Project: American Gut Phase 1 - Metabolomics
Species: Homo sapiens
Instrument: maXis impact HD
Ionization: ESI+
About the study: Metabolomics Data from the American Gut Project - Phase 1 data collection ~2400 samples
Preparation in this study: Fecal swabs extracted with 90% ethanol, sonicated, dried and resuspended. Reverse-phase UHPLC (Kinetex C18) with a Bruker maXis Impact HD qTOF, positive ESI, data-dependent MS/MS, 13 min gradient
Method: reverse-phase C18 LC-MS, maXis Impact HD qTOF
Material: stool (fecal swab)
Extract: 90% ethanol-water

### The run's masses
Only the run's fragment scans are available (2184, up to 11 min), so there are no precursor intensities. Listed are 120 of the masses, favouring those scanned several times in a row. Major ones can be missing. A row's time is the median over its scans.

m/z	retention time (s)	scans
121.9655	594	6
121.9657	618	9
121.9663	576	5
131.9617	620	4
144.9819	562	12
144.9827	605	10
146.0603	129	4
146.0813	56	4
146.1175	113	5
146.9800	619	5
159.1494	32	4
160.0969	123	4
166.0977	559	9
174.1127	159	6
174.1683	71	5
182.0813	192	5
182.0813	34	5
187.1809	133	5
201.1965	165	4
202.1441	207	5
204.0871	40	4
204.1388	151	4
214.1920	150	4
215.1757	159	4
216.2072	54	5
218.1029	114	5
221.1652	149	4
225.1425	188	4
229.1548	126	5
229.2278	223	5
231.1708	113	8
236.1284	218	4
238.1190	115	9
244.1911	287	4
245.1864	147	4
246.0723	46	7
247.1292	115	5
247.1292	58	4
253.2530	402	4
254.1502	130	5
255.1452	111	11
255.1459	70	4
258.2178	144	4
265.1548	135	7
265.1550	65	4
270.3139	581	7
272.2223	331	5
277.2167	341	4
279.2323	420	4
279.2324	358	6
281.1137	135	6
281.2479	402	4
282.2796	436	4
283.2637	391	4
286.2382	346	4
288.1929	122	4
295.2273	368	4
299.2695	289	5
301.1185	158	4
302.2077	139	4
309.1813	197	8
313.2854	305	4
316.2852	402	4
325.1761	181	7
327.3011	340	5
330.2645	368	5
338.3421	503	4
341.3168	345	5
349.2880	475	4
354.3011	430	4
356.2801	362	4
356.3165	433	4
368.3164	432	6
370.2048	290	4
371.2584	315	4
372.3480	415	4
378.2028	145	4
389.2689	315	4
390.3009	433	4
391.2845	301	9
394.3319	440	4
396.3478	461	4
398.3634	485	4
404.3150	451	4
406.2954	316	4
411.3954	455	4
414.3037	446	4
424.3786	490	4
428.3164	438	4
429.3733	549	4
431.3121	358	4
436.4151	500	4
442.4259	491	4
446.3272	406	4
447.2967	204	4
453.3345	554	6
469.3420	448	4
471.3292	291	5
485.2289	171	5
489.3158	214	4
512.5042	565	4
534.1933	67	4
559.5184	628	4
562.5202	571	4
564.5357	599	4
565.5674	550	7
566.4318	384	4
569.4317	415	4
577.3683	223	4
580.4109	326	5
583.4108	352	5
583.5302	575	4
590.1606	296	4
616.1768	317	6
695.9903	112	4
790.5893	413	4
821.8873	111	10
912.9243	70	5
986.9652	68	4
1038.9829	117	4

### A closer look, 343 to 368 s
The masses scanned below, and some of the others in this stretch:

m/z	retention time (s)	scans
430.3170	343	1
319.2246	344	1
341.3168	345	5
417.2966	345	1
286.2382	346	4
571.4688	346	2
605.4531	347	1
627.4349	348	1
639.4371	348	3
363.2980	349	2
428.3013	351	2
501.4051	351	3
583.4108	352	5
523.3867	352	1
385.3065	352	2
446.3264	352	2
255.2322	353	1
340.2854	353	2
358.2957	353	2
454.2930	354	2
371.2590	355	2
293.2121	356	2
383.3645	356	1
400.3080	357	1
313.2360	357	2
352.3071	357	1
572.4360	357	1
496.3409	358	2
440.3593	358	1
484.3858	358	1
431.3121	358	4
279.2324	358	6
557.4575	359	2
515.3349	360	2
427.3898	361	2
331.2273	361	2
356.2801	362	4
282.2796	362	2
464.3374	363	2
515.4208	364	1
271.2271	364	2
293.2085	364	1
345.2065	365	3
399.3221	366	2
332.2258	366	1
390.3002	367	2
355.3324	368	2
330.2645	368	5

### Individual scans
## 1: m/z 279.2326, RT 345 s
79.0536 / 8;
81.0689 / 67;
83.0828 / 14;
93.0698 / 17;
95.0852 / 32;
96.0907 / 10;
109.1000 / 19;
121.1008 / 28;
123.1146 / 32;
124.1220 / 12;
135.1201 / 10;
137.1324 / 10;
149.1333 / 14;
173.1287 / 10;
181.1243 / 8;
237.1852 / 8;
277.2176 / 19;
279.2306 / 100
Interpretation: Composition C18H31O2+; not identified further. A better scan would help confirm this.
Peak formulas, by exact mass:
79.0536 = C6H7+
81.0689 = C6H9+
93.0698 = C7H9+
95.0852 = C7H11+
121.1008 = C9H13+
137.1324 = C10H17+
149.1333 = C11H17+
237.1852 = C15H25O2+ (C3H6 lost)
279.2306 = precursor

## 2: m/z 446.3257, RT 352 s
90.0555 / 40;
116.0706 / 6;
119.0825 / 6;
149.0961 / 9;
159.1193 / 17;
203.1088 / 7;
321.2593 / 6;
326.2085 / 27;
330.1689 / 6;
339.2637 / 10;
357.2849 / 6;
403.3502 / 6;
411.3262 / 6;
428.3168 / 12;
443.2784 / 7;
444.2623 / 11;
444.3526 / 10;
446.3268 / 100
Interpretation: Ion formula probably C27H44NO4+. A better scan would help confirm this.

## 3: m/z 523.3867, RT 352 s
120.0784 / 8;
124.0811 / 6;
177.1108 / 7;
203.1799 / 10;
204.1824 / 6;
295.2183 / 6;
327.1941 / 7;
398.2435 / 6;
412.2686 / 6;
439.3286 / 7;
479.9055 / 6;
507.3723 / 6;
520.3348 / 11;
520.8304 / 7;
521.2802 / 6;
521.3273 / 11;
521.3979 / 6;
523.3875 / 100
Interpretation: Ion formula probably C31H52N2NaO3+. Another ion of the same compound would help confirm this.

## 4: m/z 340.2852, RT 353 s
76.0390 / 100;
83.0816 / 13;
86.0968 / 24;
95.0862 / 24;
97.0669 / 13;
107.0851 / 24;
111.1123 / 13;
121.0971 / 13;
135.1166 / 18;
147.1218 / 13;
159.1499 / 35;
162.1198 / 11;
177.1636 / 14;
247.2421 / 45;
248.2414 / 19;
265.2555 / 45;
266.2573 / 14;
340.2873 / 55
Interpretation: Low-mass fragments fit 135.1166 C10H15+, 121.0971 C4H13N2O2+, 107.0851 C8H11+, 86.0968 C5H12N+, 76.0390 C2H6NO2+. Commonly read as 86.0968 (leucine or isoleucine immonium), though other structures fit.

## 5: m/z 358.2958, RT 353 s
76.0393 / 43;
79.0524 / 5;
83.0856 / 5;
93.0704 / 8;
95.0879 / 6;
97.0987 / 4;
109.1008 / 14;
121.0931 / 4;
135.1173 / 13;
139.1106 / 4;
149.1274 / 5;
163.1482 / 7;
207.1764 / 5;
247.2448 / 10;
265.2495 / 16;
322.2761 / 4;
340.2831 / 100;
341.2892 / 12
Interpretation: Composition C20H40NO4+; not identified further.

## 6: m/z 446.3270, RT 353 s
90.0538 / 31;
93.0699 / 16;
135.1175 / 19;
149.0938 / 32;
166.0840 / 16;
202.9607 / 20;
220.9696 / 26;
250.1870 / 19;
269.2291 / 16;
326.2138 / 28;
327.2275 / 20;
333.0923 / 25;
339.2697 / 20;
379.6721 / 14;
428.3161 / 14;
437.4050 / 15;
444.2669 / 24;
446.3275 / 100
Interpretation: Ion formula probably C27H44NO4+. Much of the strong signal is not assigned to this ion.

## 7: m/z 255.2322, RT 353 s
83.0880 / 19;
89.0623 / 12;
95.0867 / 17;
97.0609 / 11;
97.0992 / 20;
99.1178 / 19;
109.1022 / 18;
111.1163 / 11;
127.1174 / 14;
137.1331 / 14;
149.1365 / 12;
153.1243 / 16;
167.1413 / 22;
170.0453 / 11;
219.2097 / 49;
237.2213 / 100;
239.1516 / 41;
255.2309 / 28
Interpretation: Composition C16H31O2+; not identified further.

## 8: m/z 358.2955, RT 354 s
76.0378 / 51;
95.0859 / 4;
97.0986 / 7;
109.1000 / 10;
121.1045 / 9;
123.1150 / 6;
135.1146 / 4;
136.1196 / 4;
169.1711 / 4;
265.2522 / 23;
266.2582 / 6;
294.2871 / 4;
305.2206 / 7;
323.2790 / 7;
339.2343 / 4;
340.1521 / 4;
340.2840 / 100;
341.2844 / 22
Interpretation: C20H39NO4, [M+H]+, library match (level 2). SMILES CCCCCCCCCCCCCCCC(O)CC(=O)NCC(=O)O Branching and double-bond position are not determined by this spectrum.
Peak formulas, by exact mass:
95.0859 = C7H11+
265.2522 = C18H33O+ (C2H7NO3 lost)
340.2840 = C20H38NO3+ (H2O lost)

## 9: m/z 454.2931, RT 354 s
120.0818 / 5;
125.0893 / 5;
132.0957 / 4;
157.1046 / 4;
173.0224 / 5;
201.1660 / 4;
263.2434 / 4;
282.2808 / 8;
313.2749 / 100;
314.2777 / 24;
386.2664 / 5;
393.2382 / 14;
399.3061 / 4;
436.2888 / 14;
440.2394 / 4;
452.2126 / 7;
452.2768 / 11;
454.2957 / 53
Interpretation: LPE 16:0, C21H44NO7P, [M+H]+; lysophosphatidylethanolamine by its class-specific fragments.
Peak formulas, by exact mass:
386.2664 = C17H41NO6P+ (C4H4O lost)
454.2957 = precursor

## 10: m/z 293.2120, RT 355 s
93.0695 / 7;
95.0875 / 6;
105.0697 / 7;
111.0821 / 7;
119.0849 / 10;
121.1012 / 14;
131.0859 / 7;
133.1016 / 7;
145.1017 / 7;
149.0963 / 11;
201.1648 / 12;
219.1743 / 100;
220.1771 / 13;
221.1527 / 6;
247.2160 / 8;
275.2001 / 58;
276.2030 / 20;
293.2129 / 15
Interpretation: Composition C18H29O3+; not identified further.
Peak formulas, by exact mass:
93.0695 = C7H9+
105.0697 = C8H9+
119.0849 = C9H11+
121.1012 = C9H13+
131.0859 = C10H11+
133.1016 = C10H13+
145.1017 = C11H13+
149.0963 = C10H13O+
201.1648 = C15H21+ (C3H8O3 lost)
219.1743 = C15H23O+ (C3H6O2 lost)
221.1527 = C14H21O2+ (C4H8O lost)
275.2001 = C18H27O2+ (H2O lost)
293.2129 = precursor

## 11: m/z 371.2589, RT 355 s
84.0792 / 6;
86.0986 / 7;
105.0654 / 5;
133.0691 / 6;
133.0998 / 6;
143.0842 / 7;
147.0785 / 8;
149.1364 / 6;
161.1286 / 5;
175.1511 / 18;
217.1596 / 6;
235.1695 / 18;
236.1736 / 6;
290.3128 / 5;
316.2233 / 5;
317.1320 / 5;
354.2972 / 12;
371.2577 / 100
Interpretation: Low-mass fragments fit 161.1286 C7H17N2O2+, 105.0654 C3H9N2O2+.

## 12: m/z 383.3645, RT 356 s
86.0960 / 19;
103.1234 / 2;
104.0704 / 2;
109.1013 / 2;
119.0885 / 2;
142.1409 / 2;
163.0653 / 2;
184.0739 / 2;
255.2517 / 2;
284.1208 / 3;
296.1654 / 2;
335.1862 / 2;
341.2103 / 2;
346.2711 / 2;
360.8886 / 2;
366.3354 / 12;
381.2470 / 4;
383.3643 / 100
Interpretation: Ion formula probably C23H47N2O2+.
Peak formulas, by exact mass:
86.0960 = C5H12N+
103.1234 = C5H15N2+
104.0704 = C4H10NO2+
109.1013 = C8H13+
366.3354 = C23H44NO2+ (NH3 lost)
383.3643 = precursor

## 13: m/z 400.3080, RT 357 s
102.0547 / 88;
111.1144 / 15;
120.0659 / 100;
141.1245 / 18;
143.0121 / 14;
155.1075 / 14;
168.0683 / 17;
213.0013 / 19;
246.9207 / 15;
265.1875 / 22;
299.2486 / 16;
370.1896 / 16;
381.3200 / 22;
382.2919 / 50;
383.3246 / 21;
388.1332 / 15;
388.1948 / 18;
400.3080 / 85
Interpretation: Low-mass fragments fit 120.0659 C4H10NO3+, 102.0547 C4H8NO2+.

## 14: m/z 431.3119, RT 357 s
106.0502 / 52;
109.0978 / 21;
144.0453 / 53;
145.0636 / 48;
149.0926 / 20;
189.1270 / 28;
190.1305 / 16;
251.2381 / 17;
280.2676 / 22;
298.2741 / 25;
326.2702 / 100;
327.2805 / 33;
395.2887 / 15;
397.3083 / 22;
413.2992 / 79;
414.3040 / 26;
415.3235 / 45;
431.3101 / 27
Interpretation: Ion formula probably C22H43N2O6+.

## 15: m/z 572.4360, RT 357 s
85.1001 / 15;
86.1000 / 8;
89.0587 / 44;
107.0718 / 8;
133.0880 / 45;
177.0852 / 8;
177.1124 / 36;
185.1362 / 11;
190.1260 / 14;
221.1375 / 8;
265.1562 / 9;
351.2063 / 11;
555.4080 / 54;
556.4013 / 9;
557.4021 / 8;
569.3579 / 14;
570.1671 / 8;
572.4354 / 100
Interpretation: Composition C28H62NO10+; not identified further. A better scan would help confirm this.

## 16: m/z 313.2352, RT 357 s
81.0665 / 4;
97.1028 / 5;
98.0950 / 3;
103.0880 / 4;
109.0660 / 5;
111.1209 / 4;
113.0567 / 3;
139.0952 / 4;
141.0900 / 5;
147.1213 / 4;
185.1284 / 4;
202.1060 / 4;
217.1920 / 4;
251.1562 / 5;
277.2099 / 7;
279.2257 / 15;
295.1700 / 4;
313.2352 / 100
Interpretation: Composition C16H34NaO4+; not identified further. Another ion of the same compound would help confirm this.

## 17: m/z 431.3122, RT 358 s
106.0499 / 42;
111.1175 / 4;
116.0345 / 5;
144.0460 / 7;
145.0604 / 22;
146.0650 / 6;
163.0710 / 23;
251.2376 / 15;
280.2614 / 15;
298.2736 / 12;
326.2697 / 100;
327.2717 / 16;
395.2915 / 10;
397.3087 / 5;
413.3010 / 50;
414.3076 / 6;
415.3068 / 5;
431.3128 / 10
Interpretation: Likely formula C22H42N2O6 ([M+H]+, ion C22H43N2O6+).
Peak formulas, by exact mass:
106.0499 = C3H8NO3+
111.1175 = C8H15+
116.0345 = C4H6NO3+
145.0604 = C5H9N2O3+
163.0710 = C5H11N2O4+
251.2376 = C17H31O+
298.2736 = C18H36NO2+
326.2697 = C19H36NO3+
395.2915 = C22H39N2O4+ (2 H2O lost)
413.3010 = C22H41N2O5+ (H2O lost)
431.3128 = precursor
Structure candidates for C22H42N2O6 [M+H]+, most likely first:
N-3-hydroxy-13-methyl-hexadecanoyl glycyl-serine, CC(C)CCCCCCCCCCCC(O)CC(=O)NCC(=O)NC(CO)C(=O)O 0.46
CCCCCCCCCCCCCCC(O)CC(=O)NCC(=O)NC(CO)C(=O)O (in silico) 0.04
none of these 0.50

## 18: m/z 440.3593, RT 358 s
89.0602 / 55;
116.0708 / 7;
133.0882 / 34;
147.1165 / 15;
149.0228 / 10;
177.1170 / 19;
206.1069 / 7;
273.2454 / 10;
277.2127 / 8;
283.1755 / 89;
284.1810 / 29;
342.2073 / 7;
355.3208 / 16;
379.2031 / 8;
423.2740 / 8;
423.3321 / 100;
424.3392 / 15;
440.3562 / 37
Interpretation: Composition C22H50NO7+; not identified further.
Peak formulas, by exact mass:
89.0602 = C4H9O2+
147.1165 = C11H15+
283.1755 = C12H27O7+
423.3321 = C22H47O7+ (NH3 lost)
440.3562 = precursor

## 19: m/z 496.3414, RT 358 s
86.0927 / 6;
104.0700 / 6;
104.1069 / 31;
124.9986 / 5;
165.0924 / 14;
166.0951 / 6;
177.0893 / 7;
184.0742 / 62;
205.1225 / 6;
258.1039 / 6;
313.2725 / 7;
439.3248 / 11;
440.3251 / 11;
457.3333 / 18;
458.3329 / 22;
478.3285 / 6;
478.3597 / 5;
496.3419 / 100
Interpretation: lysophosphatidylcholine; LPC 16:0; C24H50NO7P; [M+H]+.
Peak formulas, by exact mass:
104.0700 = C4H10NO2+
104.1069 = C5H14NO+
184.0742 = C5H15NO4P+
205.1225 = C13H17O2+
478.3285 = C24H49NO6P+ (H2O lost)
496.3419 = precursor

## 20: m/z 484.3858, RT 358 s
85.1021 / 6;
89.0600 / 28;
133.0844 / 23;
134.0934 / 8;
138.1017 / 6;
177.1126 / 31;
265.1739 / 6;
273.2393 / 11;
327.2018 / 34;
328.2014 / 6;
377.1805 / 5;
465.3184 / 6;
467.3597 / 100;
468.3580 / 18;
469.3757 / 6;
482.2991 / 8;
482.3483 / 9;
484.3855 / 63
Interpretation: Ion formula probably C24H54NO8+. A better scan would help confirm this.

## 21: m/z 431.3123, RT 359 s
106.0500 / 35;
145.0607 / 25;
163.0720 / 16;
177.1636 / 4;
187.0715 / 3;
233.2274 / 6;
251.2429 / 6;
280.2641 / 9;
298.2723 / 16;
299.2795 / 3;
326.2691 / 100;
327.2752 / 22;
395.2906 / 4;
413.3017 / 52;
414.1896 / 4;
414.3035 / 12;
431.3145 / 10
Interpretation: Likely formula C22H42N2O6 ([M+H]+, ion C22H43N2O6+).
Peak formulas, by exact mass:
106.0500 = C3H8NO3+
145.0607 = C5H9N2O3+
163.0720 = C5H11N2O4+
177.1636 = C13H21+
280.2641 = C18H34NO+
326.2691 = C19H36NO3+
413.3017 = C22H41N2O5+ (H2O lost)
431.3145 = precursor
Structure candidates for C22H42N2O6 [M+H]+, most likely first:
N-3-hydroxy-13-methyl-hexadecanoyl glycyl-serine, CC(C)CCCCCCCCCCCC(O)CC(=O)NCC(=O)NC(CO)C(=O)O 0.46
CCCCCCCCCCCCCCC(O)CC(=O)NCC(=O)NC(CO)C(=O)O (in silico) 0.04
none of these 0.50

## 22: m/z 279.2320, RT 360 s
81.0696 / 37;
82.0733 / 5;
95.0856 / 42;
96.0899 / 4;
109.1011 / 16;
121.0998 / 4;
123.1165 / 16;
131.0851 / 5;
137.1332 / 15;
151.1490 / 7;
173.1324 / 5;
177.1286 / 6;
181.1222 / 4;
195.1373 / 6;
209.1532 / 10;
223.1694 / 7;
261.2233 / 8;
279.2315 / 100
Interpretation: Composition C18H31O2+; not identified further. Class: Fatty Acyls.
Peak formulas, by exact mass:
81.0696 = C6H9+
95.0856 = C7H11+
109.1011 = C8H13+
123.1165 = C9H15+
131.0851 = C10H11+
137.1332 = C10H17+
151.1490 = C11H19+
181.1222 = C11H17O2+ (C7H14 lost)
195.1373 = C12H19O2+ (C6H12 lost)
209.1532 = C13H21O2+ (C5H10 lost)
223.1694 = C14H23O2+ (C4H8 lost)
279.2315 = precursor

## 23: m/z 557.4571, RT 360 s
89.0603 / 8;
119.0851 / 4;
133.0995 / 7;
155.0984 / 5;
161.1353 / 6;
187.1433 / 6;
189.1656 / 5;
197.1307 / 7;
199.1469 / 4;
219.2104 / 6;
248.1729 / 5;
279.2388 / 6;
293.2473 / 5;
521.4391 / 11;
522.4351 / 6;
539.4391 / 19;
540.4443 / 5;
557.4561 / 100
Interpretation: Ion formula probably C36H61O4+.

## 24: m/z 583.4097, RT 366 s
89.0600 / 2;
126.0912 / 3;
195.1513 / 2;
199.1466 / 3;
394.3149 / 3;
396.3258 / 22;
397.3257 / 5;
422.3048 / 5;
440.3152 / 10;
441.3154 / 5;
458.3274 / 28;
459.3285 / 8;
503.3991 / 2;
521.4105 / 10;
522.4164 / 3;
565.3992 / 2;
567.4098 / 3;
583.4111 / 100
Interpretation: Low-mass fragments fit 126.0912 C7H12NO+, 89.0600 C4H9O2+. Ranked ion formulas (unconfirmed): C35H55N2O5+ 0.36.

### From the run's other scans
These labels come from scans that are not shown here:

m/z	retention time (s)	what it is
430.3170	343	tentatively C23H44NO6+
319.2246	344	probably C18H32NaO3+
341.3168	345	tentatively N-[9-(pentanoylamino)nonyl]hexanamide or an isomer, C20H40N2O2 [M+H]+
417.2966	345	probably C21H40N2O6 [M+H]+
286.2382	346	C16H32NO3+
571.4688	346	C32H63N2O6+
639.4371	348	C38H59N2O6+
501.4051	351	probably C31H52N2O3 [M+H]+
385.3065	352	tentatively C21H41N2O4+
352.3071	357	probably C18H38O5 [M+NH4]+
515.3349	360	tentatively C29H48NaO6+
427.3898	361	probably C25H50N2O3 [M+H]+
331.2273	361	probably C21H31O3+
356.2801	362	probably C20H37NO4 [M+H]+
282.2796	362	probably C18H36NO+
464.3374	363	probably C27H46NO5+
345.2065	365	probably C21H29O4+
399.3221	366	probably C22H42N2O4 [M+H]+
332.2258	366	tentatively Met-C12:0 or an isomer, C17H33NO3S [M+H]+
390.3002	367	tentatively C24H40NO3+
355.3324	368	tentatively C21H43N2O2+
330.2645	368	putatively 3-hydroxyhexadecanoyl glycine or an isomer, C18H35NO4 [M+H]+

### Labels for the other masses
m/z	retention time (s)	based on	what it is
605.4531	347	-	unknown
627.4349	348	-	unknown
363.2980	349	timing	probably [M+Na]+ of the molecule that gives 341.3168 (tentatively N-[9-(pentanoylamino)nonyl]hexanamide or an isomer)
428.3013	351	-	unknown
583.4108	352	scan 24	unknown
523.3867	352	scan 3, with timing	probably [M+Na]+ of the molecule that gives 501.4051 (C31H52N2O3)
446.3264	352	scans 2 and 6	tentatively C27H44NO4+
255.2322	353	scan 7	probably C16H31O2+
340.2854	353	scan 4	unknown
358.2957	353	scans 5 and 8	putatively CCCCCCCCCCCCCCCC(O)CC(=O)NCC(=O)O or an isomer, C20H39NO4 [M+H]+
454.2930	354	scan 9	LPE 16:0, C21H44NO7P [M+H]+
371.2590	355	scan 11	unknown
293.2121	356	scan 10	C18H29O3+
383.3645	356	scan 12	tentatively C23H47N2O2+
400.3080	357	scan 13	unknown
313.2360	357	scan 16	probably C16H34NaO4+
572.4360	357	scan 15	probably C28H62NO10+
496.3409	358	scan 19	LPC 16:0, C24H50NO7P [M+H]+
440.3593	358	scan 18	C22H50NO7+
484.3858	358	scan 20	tentatively C24H54NO8+
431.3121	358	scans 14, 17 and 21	probably C22H42N2O6 [M+H]+
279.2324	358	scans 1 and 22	probably C18H31O2+
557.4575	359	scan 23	tentatively C36H61O4+
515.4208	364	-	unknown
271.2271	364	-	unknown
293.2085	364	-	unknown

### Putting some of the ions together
- At 345 s, 2 masses probably come from one molecule, tentatively N-[9-(pentanoylamino)nonyl]hexanamide or an isomer (C20H40N2O2): 341.3168 [M+H]+ and 363.2980 [M+Na]+.
- At 351 s, 2 masses probably come from one molecule, C31H52N2O3: 501.4051 [M+H]+ and 523.3867 [M+Na]+.